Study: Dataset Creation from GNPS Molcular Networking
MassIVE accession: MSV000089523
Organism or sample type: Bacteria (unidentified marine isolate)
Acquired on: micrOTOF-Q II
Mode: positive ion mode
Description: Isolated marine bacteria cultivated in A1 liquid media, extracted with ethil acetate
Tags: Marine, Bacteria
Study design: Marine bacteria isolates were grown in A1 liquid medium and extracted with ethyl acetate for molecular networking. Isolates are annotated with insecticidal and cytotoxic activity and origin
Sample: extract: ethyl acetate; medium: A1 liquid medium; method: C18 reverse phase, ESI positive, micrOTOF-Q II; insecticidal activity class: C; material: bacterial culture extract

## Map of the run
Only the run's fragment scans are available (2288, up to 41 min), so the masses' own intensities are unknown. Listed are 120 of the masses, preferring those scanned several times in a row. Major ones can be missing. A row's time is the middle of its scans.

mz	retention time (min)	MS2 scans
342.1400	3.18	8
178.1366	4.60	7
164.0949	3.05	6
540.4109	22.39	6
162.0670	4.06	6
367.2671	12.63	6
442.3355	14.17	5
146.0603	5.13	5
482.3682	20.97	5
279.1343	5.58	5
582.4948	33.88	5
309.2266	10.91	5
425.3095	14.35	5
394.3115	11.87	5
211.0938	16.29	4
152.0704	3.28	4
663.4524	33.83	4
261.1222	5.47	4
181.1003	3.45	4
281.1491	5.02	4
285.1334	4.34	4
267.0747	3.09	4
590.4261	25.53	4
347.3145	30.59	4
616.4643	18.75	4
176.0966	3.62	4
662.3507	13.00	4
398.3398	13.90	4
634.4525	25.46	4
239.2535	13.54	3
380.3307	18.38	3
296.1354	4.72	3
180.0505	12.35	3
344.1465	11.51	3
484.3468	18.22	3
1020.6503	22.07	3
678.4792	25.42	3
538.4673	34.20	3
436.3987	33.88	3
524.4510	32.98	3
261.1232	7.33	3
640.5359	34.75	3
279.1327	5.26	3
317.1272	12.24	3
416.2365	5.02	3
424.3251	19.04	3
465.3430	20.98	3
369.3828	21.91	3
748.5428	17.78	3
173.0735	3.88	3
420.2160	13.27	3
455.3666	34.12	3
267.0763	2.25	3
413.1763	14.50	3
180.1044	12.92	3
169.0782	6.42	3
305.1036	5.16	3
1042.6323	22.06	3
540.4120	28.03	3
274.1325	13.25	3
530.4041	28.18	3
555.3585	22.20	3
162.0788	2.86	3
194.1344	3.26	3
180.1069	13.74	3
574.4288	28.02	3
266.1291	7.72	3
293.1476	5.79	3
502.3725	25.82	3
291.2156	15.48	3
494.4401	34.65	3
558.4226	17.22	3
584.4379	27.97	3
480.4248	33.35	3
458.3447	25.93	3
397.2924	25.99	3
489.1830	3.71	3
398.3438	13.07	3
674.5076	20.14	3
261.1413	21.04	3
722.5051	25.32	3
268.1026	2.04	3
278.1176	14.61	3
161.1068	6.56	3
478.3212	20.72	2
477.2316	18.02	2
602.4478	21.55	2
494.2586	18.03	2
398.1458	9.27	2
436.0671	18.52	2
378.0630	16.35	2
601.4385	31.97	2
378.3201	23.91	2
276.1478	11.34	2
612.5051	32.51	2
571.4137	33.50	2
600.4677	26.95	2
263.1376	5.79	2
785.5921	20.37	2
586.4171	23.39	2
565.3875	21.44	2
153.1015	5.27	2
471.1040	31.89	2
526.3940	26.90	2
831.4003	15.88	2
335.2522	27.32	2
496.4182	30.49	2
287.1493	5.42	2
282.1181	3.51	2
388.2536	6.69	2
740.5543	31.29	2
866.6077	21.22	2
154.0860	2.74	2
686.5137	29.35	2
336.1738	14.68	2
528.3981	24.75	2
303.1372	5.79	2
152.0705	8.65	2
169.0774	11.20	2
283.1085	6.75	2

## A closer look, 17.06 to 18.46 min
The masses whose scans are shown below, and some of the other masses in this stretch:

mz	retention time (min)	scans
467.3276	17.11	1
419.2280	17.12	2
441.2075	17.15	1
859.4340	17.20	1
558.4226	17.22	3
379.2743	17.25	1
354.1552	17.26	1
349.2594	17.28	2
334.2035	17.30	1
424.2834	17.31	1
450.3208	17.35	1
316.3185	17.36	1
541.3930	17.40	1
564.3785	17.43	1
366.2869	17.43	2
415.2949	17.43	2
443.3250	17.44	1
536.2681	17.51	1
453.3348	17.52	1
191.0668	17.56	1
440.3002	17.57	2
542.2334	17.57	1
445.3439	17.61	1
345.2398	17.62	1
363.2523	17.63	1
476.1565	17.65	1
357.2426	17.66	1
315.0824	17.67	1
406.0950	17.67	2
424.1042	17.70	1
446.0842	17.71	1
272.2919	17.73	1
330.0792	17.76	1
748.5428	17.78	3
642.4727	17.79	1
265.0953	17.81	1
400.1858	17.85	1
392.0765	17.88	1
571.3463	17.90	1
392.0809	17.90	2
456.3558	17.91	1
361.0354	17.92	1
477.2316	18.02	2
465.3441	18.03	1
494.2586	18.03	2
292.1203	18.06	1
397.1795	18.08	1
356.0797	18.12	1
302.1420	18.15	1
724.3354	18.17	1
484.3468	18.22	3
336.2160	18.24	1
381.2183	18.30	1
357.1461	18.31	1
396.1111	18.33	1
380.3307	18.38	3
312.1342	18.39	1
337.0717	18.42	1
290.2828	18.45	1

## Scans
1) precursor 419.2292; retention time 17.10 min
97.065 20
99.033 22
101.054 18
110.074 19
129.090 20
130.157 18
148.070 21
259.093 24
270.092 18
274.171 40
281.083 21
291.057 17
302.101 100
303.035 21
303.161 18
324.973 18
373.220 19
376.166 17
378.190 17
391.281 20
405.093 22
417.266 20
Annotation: Mass differences fit CH2O2 to 373.220. Low-mass fragments fit 130.157 C8H20N+. No formula scored well. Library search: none.

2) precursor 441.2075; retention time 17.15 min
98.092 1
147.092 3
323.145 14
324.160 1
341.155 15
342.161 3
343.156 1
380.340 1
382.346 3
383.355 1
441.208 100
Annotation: Formula candidates: C17H33N2O11+, score 0.12. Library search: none.

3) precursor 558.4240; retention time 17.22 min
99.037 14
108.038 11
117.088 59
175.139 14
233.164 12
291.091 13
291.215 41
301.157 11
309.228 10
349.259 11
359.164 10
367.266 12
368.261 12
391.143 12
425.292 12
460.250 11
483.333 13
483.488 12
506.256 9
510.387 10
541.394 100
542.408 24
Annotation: Mass differences fit NH3 to 541.394. Formula candidates: C33H56N3O4+, score 0.47. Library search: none.

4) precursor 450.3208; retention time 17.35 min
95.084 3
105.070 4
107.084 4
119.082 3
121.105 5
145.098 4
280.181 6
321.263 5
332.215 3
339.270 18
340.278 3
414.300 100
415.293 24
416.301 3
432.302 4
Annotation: Mass differences fit 2 H2O to 414.300. [M+H]+ of C26H43NO5: Glycoursodeoxycholic acid, CC(CCC(=O)NCC(=O)O)C1CCC2C3C(O)CC4CC(O)CCC4(C)C3CCC12C, or an isomer much like it. Estimated probability 0.93. Class: Steroids and steroid derivatives. This scan alone may not settle the call.

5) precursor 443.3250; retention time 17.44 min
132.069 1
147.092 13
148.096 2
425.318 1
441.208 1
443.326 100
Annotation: Formula candidates: C27H43N2O3+, score 0.36. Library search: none.

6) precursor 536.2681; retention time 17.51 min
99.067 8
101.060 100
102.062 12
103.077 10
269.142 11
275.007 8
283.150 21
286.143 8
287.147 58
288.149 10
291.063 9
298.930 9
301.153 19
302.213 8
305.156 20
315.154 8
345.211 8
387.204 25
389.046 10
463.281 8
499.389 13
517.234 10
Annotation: Formula candidates: C24H42NO12+, score 0.17; C31H38NO7+, score 0.09. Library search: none.

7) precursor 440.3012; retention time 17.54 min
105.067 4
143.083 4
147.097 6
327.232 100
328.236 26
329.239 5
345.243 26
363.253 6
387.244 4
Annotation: C24H42NO6+; most likely C24H38O6 as [M+NH4]+. No structure assigned. Estimated probability 0.97. Class: Steroids and steroid derivatives.

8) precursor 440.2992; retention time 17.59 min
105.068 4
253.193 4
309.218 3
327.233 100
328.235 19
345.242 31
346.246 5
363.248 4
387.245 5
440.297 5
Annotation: C24H42NO6+; most likely C24H38O6 as [M+NH4]+. No structure assigned. Estimated probability 0.98.

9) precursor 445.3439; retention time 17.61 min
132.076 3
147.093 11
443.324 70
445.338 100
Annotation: Formula candidates: C27H45N2O3+, score 0.17. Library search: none.

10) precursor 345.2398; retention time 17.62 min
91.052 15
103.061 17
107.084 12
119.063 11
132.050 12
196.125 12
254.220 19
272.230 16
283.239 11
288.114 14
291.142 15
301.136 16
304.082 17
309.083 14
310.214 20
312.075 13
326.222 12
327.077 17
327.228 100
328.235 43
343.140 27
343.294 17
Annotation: Mass differences fit H2O to 327.228. Tentative composition C22H33O3+. This scan alone may not settle the call.

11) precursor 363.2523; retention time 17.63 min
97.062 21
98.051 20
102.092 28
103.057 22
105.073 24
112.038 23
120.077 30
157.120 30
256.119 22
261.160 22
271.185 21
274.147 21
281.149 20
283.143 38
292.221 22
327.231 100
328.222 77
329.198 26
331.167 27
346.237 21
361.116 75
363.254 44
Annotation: Mass differences fit 2 H2O to 327.231. Tentative composition C22H35O4+. This scan alone may not settle the call. Much of the strong signal is not assigned to this ion.

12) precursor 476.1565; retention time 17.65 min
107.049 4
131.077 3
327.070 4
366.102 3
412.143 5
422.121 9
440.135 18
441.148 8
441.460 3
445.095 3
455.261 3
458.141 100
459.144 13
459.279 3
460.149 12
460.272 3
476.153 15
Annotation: Mass differences fit H2O to 458.141, 2 H2O to 440.135. No formula scored well. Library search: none.

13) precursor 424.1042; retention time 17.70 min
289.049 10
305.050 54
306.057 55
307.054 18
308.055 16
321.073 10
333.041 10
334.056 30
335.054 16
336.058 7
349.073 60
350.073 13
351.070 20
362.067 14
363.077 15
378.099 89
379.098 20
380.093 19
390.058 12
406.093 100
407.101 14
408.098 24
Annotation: Mass differences fit H2O to 406.093, CH2O2 to 378.099, C2H5NO2 to 349.073. Tentative composition C22H19ClN3O4+. Estimated probability 0.58.

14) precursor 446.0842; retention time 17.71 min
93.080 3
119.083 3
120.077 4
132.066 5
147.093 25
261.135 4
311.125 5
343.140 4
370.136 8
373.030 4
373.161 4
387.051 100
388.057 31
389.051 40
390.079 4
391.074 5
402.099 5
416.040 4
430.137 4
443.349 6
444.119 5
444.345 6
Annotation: Formula candidates: C16H20N3O10S+, score 0.18. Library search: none.

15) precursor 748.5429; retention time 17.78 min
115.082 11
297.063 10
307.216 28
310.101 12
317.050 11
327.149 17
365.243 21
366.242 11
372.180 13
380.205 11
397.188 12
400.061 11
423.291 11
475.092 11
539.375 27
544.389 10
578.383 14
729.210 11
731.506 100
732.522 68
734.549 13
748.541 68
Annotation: Formula candidates: C40H79NO9P+, score 0.09. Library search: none.

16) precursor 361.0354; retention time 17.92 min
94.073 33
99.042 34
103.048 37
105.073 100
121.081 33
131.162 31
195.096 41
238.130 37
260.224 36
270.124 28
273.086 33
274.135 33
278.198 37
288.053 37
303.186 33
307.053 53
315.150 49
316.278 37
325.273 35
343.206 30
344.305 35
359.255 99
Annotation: Low-mass fragments fit 103.048 C3H7N2O2+. No formula scored well. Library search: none.

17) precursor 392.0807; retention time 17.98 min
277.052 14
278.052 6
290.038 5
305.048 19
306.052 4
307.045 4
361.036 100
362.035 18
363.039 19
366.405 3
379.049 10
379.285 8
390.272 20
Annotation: Mass differences fit CH5N to 361.036. Formula candidates: C18H16ClFN3O4+, score 0.08. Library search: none.

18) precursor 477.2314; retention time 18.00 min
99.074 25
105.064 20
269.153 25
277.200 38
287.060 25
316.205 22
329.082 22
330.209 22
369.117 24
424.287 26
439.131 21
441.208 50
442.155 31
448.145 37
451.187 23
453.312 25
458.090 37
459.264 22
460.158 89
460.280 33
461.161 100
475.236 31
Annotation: Mass differences fit 2 H2O to 441.208. Low-mass fragments fit 105.064 C3H9N2O2+. No formula scored well. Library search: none.

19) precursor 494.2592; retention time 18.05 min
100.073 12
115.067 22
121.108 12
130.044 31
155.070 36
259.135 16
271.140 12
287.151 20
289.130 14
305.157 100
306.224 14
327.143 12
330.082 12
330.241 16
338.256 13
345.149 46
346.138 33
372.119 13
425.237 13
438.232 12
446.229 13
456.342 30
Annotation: Tentative composition C26H40NO6S+. The call may need more than this one scan. Estimated probability 0.58.
Possible structures (probability): CC(CCC(=O)NCCS(=O)(=O)O)C1CCC2C3C(O)CC4=CC(=O)CCC4(C)C3CC(O)C12C as [M+H-H2O]+ (in silico) 6% | CC(CCC(=O)NCCS(=O)(=O)O)C1CCC2C3C=CC4=CC(=O)CCC4(C)C3CC(O)C12C as [M+H]+ (in silico) 5% | not listed 89%

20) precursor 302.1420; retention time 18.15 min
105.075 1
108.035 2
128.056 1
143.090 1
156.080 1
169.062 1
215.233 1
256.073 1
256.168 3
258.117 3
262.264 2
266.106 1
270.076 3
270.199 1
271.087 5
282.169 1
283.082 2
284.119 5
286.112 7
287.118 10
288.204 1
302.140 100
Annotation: Formula candidates: C14H24NO4S+, score 0.20. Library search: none.

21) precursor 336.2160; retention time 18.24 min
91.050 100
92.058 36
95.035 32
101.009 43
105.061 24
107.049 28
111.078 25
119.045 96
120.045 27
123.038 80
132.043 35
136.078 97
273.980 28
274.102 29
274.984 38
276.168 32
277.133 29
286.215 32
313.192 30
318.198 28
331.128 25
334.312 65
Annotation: Tentative composition C19H30NO4+. Much of the strong signal is not assigned to this ion.

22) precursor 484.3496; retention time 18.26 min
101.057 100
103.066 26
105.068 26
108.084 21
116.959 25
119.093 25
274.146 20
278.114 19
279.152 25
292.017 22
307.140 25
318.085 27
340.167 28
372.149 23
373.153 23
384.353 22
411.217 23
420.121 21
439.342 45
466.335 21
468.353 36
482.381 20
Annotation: Mass differences fit H2O to 466.335. No formula scored well. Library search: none.

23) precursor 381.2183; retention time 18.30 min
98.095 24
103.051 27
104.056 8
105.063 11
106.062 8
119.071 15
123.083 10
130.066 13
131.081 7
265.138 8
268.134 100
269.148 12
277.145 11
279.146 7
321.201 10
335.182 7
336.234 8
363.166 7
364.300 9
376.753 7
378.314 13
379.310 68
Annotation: Tentative composition C23H29N2O3+. Estimated probability 0.58.
Possible structures for C23H28N2O3 [M+H]+ (probability): O=C(C(Cc1ccccc1)N1C(=O)C2C3CCC(C3)C2C1=O)N1CCCCC1 44% | not listed 56%

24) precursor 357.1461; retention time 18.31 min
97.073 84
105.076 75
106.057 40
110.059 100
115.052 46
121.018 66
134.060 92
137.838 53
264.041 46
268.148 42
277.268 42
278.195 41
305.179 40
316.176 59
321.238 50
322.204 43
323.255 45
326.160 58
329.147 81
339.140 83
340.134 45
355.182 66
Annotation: Mass differences fit CO to 329.147. No formula scored well. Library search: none.

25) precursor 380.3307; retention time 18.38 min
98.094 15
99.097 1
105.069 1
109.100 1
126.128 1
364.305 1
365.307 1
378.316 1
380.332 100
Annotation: Composition C27H42N+; not identified further. This scan alone may not settle the call.

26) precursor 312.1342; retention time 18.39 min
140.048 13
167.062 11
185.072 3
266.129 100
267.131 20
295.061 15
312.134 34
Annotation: C17H18N3O3+; most likely C17H17N3O3 as [M+H]+. No structure assigned. Estimated probability 1.00.
Possible structures for C17H17N3O3 [M+H]+ (probability): CC(C)C(NC(=O)c1cc2c(cn1)[nH]c1ccccc12)C(=O)O 46% | not listed 54%

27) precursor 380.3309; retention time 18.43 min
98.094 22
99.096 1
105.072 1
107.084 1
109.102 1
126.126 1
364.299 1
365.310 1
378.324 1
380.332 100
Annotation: Low-mass fragments fit 126.126 C8H16N+, 109.102 C8H13+. No formula scored well. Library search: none.

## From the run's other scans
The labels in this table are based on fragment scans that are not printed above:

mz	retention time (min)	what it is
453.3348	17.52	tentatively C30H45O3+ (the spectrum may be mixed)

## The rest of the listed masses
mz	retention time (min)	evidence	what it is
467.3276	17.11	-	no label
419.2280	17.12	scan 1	no label
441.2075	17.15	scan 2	no label
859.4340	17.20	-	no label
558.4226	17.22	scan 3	no label
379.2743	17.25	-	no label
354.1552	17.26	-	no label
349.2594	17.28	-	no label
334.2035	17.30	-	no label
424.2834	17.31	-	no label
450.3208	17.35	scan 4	likely Glycoursodeoxycholic acid or an isomer, C26H43NO5 [M+H]+
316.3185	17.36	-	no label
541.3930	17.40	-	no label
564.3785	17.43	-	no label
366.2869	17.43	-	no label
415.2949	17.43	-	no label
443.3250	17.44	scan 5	no label
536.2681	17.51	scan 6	no label
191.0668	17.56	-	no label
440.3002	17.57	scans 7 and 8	probably C24H38O6 [M+NH4]+
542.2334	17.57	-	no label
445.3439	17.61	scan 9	no label
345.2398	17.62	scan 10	tentatively C22H33O3+
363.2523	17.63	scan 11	tentatively C22H35O4+ (the spectrum may be mixed)
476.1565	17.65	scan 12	no label
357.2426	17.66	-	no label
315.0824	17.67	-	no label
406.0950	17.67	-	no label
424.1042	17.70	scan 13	tentatively C22H19ClN3O4+
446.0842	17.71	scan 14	no label
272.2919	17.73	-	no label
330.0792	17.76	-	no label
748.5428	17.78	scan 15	no label
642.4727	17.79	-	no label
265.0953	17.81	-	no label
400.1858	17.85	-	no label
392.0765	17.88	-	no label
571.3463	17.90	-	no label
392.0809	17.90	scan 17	no label
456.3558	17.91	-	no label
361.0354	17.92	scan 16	no label
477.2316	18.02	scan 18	no label
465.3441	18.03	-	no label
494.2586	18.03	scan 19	tentatively C26H40NO6S+
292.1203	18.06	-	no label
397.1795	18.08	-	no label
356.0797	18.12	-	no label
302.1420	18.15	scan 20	no label
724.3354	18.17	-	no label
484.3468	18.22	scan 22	no label
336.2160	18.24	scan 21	tentatively C19H30NO4+ (the spectrum may be mixed)
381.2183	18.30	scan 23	tentatively C23H29N2O3+
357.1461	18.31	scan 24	no label
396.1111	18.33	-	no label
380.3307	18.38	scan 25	probably C27H42N+
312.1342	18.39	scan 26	probably C17H17N3O3 [M+H]+
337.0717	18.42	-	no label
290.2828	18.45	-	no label